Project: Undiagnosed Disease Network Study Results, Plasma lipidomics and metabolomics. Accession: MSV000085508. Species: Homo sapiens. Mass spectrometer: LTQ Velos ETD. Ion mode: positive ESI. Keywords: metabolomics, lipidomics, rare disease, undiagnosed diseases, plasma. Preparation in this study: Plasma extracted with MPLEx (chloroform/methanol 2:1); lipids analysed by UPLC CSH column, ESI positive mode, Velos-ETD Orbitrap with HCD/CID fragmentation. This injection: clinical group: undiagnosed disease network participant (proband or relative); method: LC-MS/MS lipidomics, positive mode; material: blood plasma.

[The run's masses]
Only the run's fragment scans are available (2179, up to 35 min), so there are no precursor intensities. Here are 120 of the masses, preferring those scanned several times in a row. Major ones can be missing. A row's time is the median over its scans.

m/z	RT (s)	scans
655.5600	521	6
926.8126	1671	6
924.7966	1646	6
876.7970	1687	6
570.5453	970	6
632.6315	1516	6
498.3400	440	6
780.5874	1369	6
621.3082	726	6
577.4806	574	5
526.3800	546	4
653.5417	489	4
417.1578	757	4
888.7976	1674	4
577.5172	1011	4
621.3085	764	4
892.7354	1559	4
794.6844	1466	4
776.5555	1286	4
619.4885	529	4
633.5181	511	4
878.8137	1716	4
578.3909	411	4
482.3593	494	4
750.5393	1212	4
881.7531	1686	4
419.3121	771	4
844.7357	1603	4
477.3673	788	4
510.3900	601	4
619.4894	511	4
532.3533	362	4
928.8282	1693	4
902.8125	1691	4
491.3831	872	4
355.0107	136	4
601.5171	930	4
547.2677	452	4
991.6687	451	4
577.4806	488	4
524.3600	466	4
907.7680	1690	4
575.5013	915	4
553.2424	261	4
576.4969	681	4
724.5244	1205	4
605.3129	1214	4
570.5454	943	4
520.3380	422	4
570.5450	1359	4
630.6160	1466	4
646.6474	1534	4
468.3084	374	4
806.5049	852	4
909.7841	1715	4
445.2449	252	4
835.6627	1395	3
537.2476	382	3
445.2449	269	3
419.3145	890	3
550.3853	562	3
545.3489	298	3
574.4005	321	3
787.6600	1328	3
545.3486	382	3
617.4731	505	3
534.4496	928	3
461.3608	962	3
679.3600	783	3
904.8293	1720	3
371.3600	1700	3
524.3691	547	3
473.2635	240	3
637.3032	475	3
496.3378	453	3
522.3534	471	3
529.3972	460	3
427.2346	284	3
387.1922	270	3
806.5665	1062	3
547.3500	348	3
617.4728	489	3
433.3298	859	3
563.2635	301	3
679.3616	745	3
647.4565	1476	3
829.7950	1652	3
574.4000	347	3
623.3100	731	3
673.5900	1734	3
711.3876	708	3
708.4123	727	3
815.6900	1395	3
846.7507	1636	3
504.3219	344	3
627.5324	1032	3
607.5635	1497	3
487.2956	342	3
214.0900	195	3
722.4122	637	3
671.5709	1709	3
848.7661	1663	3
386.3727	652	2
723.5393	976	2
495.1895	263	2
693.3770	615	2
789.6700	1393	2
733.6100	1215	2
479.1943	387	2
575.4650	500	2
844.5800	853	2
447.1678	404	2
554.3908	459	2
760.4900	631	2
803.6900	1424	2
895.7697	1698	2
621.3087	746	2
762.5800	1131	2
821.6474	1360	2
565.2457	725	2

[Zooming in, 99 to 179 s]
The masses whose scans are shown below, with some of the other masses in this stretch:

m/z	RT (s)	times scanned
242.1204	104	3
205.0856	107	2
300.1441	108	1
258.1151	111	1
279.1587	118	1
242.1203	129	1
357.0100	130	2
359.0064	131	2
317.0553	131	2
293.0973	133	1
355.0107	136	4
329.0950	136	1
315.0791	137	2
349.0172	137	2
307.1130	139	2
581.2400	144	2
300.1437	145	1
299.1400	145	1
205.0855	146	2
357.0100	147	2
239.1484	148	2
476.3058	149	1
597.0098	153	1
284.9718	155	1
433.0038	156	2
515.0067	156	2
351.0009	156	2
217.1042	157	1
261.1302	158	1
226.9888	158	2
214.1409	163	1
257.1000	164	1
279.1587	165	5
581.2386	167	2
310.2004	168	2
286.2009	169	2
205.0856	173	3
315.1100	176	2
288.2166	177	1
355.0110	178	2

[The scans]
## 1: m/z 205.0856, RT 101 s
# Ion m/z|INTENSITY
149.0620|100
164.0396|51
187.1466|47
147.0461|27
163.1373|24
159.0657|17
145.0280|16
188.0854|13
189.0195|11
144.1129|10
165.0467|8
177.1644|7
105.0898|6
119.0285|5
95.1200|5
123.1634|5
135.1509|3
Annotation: Reads as siloxane background ion. A better scan would help confirm this.

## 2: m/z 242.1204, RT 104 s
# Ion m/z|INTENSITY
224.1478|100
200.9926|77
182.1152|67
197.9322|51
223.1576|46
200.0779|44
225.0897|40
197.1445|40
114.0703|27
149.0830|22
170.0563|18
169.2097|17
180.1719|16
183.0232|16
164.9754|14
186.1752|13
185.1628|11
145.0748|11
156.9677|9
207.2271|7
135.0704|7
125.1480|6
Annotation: Tentative composition C12H20NO2S+. A better scan would help confirm this. Some main peaks are unassigned, so the spectrum may be mixed.

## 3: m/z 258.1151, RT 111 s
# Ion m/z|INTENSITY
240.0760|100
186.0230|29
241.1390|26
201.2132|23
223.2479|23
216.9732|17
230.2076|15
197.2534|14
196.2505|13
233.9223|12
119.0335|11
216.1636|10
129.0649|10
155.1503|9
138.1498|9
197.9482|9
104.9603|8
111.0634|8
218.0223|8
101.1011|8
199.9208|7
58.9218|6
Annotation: By mass alone: 129.0649 C5H9N2O2+.

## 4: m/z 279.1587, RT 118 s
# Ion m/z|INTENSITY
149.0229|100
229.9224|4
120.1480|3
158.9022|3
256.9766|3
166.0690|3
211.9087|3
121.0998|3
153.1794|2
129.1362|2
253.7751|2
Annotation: Tentative composition C16H23O4+.
Peak formulas, by exact mass: 149.0229 C8H5O3+ loss of C8H18O
Ranked candidates for C16H22O4 [M+H]+: Dibutyl phthalate, CCCCOC(=O)c1ccccc1C(=O)OCCCC: 0.33; something else: 0.67

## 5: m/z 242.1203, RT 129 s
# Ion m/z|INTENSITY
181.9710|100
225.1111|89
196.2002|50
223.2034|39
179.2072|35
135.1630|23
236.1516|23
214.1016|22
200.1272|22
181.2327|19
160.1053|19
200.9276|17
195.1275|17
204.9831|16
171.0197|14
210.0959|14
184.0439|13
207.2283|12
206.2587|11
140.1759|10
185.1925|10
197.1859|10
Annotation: Tentative composition C12H20NO2S+. A better scan would help confirm this. Some main peaks are unassigned, so the spectrum may be mixed.

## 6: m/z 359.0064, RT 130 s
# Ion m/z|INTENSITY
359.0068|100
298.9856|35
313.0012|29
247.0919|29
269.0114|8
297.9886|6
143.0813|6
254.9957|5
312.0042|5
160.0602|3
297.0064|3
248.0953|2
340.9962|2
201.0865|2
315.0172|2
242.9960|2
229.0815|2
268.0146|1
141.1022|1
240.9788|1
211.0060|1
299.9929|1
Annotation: Neutral losses: CH2O2 to 313.0012, C2H4O2 to 298.9856. By mass alone: 143.0813 C6H11N2O2+.

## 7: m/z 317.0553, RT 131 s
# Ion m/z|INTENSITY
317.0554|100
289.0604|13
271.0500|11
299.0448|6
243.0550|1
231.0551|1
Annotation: Neutral losses: H2O to 299.0448, CO to 289.0604, CH2O2 to 271.0500. Formula candidates: C13H14N2NaO4S+ 0.49.

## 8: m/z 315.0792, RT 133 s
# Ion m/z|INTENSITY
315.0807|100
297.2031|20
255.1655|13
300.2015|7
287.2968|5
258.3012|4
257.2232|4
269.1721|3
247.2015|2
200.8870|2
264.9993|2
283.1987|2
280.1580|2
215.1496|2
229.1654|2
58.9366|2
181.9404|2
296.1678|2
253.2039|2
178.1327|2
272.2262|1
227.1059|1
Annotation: Ion formula C10H16N2NaO8+; adduct and structure open. This ion alone may not settle the call.

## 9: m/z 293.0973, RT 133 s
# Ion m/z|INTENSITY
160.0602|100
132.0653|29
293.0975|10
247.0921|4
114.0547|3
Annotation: C10H16N2O8, seen as [M+H]+; assigned to EDTA, O=C(O)CN(CCN(CC(=O)O)CC(=O)O)CC(=O)O.
Peak formulas, by exact mass: 293.0975 C10H17N2O8+ precursor; 247.0921 C9H15N2O6+ loss of CH2O2; 160.0602 C6H10NO4+ (piece *CCN(CC(=O)O)CC(=O)O); 132.0653 C5H10NO3+ loss of C5H7NO5
Ranked candidates for C10H16N2O8 [M+H]+: EDTA, O=C(O)CN(CCN(CC(=O)O)CC(=O)O)CC(=O)O: 0.94; something else: 0.06

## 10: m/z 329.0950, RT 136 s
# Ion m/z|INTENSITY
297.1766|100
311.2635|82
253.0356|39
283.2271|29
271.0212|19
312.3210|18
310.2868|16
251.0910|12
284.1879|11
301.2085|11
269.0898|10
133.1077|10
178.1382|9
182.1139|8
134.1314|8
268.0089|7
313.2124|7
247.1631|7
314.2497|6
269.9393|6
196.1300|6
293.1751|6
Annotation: Ion formula C11H18N2NaO8+; adduct and structure open. This ion alone may not settle the call.

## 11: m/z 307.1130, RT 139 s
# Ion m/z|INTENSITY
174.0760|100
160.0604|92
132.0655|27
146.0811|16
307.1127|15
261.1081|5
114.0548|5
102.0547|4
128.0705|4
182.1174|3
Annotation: Ion C11H19N2O8+, likely [M+H]+ of C11H18N2O8; structure open.
Peak formulas, by exact mass: 307.1127 C11H19N2O8+ precursor; 261.1081 C10H17N2O6+ loss of CH2O2; 174.0760 C7H12NO4+ loss of C4H7NO4; 160.0604 C6H10NO4+ loss of C5H9NO4; 146.0811 C6H12NO3+ loss of C5H7NO5; 132.0655 C5H10NO3+ loss of C6H9NO5; 114.0548 C5H8NO2+ loss of C6H11NO6
Ranked candidates for C11H18N2O8 [M+H]+: CC(C(=O)O)N(CCN(CC(=O)O)CC(=O)O)CC(=O)O: 0.14; COC(=O)CN(CCN(CC(=O)O)CC(=O)O)CC(=O)O (in silico): 0.04; CC(CN(CC(=O)O)CC(=O)O)N(CC(=O)O)CC(=O)O: 0.03; something else: 0.79

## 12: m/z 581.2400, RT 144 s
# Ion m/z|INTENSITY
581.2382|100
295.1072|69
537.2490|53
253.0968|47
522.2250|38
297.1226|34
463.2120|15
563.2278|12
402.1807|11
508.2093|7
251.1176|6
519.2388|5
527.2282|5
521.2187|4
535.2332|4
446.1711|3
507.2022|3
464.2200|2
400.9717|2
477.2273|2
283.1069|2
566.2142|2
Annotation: Ion C33H33N4O6+, likely [M+H]+ of C33H32N4O6; structure open.
Peak formulas, by exact mass: 581.2382 C33H33N4O6+ precursor; 563.2278 C33H31N4O5+ loss of H2O; 537.2490 C32H33N4O4+ loss of CO2; 535.2332 C32H31N4O4+ loss of CH2O2; 527.2282 C30H31N4O5+ loss of C3H2O; 519.2388 C32H31N4O3+ loss of CH2O3; 402.1807 C24H24N3O3+ loss of C9H9NO3; 297.1226 C17H17N2O3+; 295.1072 C17H15N2O3+; 253.0968 C15H13N2O2+; 251.1176 C16H15N2O+

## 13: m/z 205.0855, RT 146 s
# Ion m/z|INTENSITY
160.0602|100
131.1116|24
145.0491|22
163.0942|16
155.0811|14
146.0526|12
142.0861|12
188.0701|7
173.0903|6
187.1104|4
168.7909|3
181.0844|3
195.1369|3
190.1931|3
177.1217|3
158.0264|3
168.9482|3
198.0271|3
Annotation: Tentative composition C12H13O3+. May be an in-source fragment.

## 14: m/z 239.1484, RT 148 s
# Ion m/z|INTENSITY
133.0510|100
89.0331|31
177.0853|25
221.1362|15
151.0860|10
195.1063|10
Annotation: Ion formula C10H23O6+; adduct and structure open. A better scan would help confirm this. Some main peaks are unassigned, so the spectrum may be mixed.

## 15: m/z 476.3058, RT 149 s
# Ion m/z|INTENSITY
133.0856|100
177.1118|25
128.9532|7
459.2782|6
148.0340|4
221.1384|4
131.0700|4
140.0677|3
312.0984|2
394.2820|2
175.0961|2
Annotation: [M+NH4]+ of C20H42O11, probably decaethylene glycol, OCCOCCOCCOCCOCCOCCOCCOCCOCCOCCO. Class: Organooxygen compounds.
Peak formulas, by exact mass: 459.2782 C20H43O11+ loss of NH3; 177.1118 C8H17O4+ (piece *CCOCCOCCOCCO); 133.0856 C6H13O3+ (piece *CCOCCOCCO)
Ranked candidates for C20H42O11 [M+NH4]+: decaethylene glycol, OCCOCCOCCOCCOCCOCCOCCOCCOCCOCCO: 0.85; something else: 0.15

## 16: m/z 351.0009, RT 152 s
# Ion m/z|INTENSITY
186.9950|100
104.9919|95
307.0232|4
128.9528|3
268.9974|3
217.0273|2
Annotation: Likely salt cluster ion: C8H12O8Na5+.

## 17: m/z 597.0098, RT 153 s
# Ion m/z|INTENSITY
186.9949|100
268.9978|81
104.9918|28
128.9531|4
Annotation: Likely salt cluster ion: C14H21O14Na8+.

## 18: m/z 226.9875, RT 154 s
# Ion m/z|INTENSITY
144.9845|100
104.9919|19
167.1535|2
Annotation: Likely salt cluster ion: C4H7O5Na4+.

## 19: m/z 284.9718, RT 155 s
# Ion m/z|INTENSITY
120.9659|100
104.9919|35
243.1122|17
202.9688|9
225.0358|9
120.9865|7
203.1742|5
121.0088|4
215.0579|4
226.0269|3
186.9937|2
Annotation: Reads as inorganic or metal-containing ion.

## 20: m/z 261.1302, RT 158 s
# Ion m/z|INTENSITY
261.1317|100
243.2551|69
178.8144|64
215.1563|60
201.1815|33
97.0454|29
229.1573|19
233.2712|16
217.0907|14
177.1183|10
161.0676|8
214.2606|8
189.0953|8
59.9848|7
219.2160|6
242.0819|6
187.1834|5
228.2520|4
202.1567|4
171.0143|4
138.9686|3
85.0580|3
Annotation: Tentative composition C10H22NaO6+. This ion alone may not settle the call. Some main peaks are unassigned, so the spectrum may be mixed.

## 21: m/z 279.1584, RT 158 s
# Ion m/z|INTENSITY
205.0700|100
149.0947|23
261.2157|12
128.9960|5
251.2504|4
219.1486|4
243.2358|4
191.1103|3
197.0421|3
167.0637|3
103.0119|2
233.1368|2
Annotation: Tentative composition C16H23O4+. A better scan would help confirm this. Some main peaks are unassigned, so the spectrum may be mixed.

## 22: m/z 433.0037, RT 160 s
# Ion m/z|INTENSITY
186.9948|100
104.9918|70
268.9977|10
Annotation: Likely salt cluster ion: C10H15O10Na6+.

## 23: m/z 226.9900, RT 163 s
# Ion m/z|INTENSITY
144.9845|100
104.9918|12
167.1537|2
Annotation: Reads as inorganic or metal-containing ion.

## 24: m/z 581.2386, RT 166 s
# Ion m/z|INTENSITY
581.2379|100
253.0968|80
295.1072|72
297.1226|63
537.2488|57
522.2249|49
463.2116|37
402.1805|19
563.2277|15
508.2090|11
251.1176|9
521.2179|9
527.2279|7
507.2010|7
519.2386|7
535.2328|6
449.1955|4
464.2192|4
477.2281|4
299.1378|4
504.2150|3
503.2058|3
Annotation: Ion C33H33N4O6+, likely [M+H]+ of C33H32N4O6; structure open. Class: Tetrapyrroles and derivatives.
Peak formulas, by exact mass: 581.2379 C33H33N4O6+ precursor; 563.2277 C33H31N4O5+ loss of H2O; 537.2488 C32H33N4O4+ loss of CO2; 535.2328 C32H31N4O4+ loss of CH2O2; 527.2279 C30H31N4O5+ loss of C3H2O; 521.2179 C31H29N4O4+ loss of C2H4O2; 519.2386 C32H31N4O3+ loss of CH2O3; 507.2010 C30H27N4O4+ loss of C3H6O2; 477.2281 C30H29N4O2+ loss of C3H4O4; 449.1955 C28H25N4O2+ loss of C5H8O4; 402.1805 C24H24N3O3+ loss of C9H9NO3; 299.1378 C17H19N2O3+; 297.1226 C17H17N2O3+; 295.1072 C17H15N2O3+; 253.0968 C15H13N2O2+; 251.1176 C16H15N2O+

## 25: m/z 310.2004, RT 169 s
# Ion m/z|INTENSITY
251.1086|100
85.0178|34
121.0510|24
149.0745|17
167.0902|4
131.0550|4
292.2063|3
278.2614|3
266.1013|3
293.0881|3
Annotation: Tentative composition C17H28NO4+. A better scan would help confirm this. Some main peaks are unassigned, so the spectrum may be mixed.

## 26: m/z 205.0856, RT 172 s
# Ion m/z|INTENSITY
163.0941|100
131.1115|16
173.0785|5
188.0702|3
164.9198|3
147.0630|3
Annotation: Tentative composition C12H13O3+. A better scan would help confirm this. Some main peaks are unassigned, so the spectrum may be mixed.

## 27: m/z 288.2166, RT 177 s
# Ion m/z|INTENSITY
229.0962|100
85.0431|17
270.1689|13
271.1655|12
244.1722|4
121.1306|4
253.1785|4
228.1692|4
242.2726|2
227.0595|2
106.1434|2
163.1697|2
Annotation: Tentative composition C15H30NO4+. A better scan would help confirm this. Some main peaks are unassigned, so the spectrum may be mixed.

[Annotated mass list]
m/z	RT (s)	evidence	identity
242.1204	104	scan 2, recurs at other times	tentatively C12H20NO2S+ (the spectrum may be mixed) (perhaps background, or a peak's tail)
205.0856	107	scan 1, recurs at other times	probably a siloxane background ion (perhaps background, or a peak's tail)
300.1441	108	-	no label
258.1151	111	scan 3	no label
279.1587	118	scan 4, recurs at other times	tentatively C16H23O4+ (perhaps background, or a peak's tail)
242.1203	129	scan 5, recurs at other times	tentatively C12H20NO2S+ (the spectrum may be mixed) (perhaps background, or a peak's tail)
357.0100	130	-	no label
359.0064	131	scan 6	no label
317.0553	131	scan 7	no label
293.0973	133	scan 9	EDTA, C10H16N2O8 [M+H]+, usually a lab contaminant
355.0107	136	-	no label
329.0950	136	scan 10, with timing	probably [M+Na]+ of the molecule that gives 307.1130 (C11H18N2O8)
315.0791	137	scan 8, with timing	probably [M+Na]+ of the molecule that gives 293.0973 (EDTA), usually a lab contaminant
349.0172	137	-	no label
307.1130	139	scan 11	probably C11H18N2O8 [M+H]+
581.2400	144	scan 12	probably C33H32N4O6 [M+H]+
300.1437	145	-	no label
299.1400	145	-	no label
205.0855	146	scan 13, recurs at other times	tentatively C12H13O3+ (perhaps background, or a peak's tail)
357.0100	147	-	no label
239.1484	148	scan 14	probably C10H23O6+ (the spectrum may be mixed)
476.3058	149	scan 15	likely decaethylene glycol, C20H42O11 [M+NH4]+, usually a lab contaminant
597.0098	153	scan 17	probably a salt cluster ion
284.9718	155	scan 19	probably an inorganic or metal-containing ion
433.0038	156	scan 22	probably a salt cluster ion
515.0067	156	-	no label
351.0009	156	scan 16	probably a salt cluster ion
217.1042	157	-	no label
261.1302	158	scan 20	tentatively C10H22NaO6+ (the spectrum may be mixed)
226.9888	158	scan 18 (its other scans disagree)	probably a salt cluster ion
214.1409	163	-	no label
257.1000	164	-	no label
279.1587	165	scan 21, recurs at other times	tentatively C16H23O4+ (the spectrum may be mixed) (perhaps background, or a peak's tail)
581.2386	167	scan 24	probably C33H32N4O6 [M+H]+
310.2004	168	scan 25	tentatively C17H28NO4+ (the spectrum may be mixed)
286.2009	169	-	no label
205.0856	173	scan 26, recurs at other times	tentatively C12H13O3+ (the spectrum may be mixed) (perhaps background, or a peak's tail)
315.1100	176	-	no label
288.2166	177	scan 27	tentatively C15H30NO4+ (the spectrum may be mixed)
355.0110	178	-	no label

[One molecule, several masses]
- At 133 s, 2 masses probably come from one molecule, EDTA (C10H16N2O8), usually a lab contaminant: 293.0973 [M+H]+ and 315.0791 [M+Na]+.
- At 139 s, 2 masses probably come from one molecule, C11H18N2O8: 307.1130 [M+H]+ and 329.0950 [M+Na]+.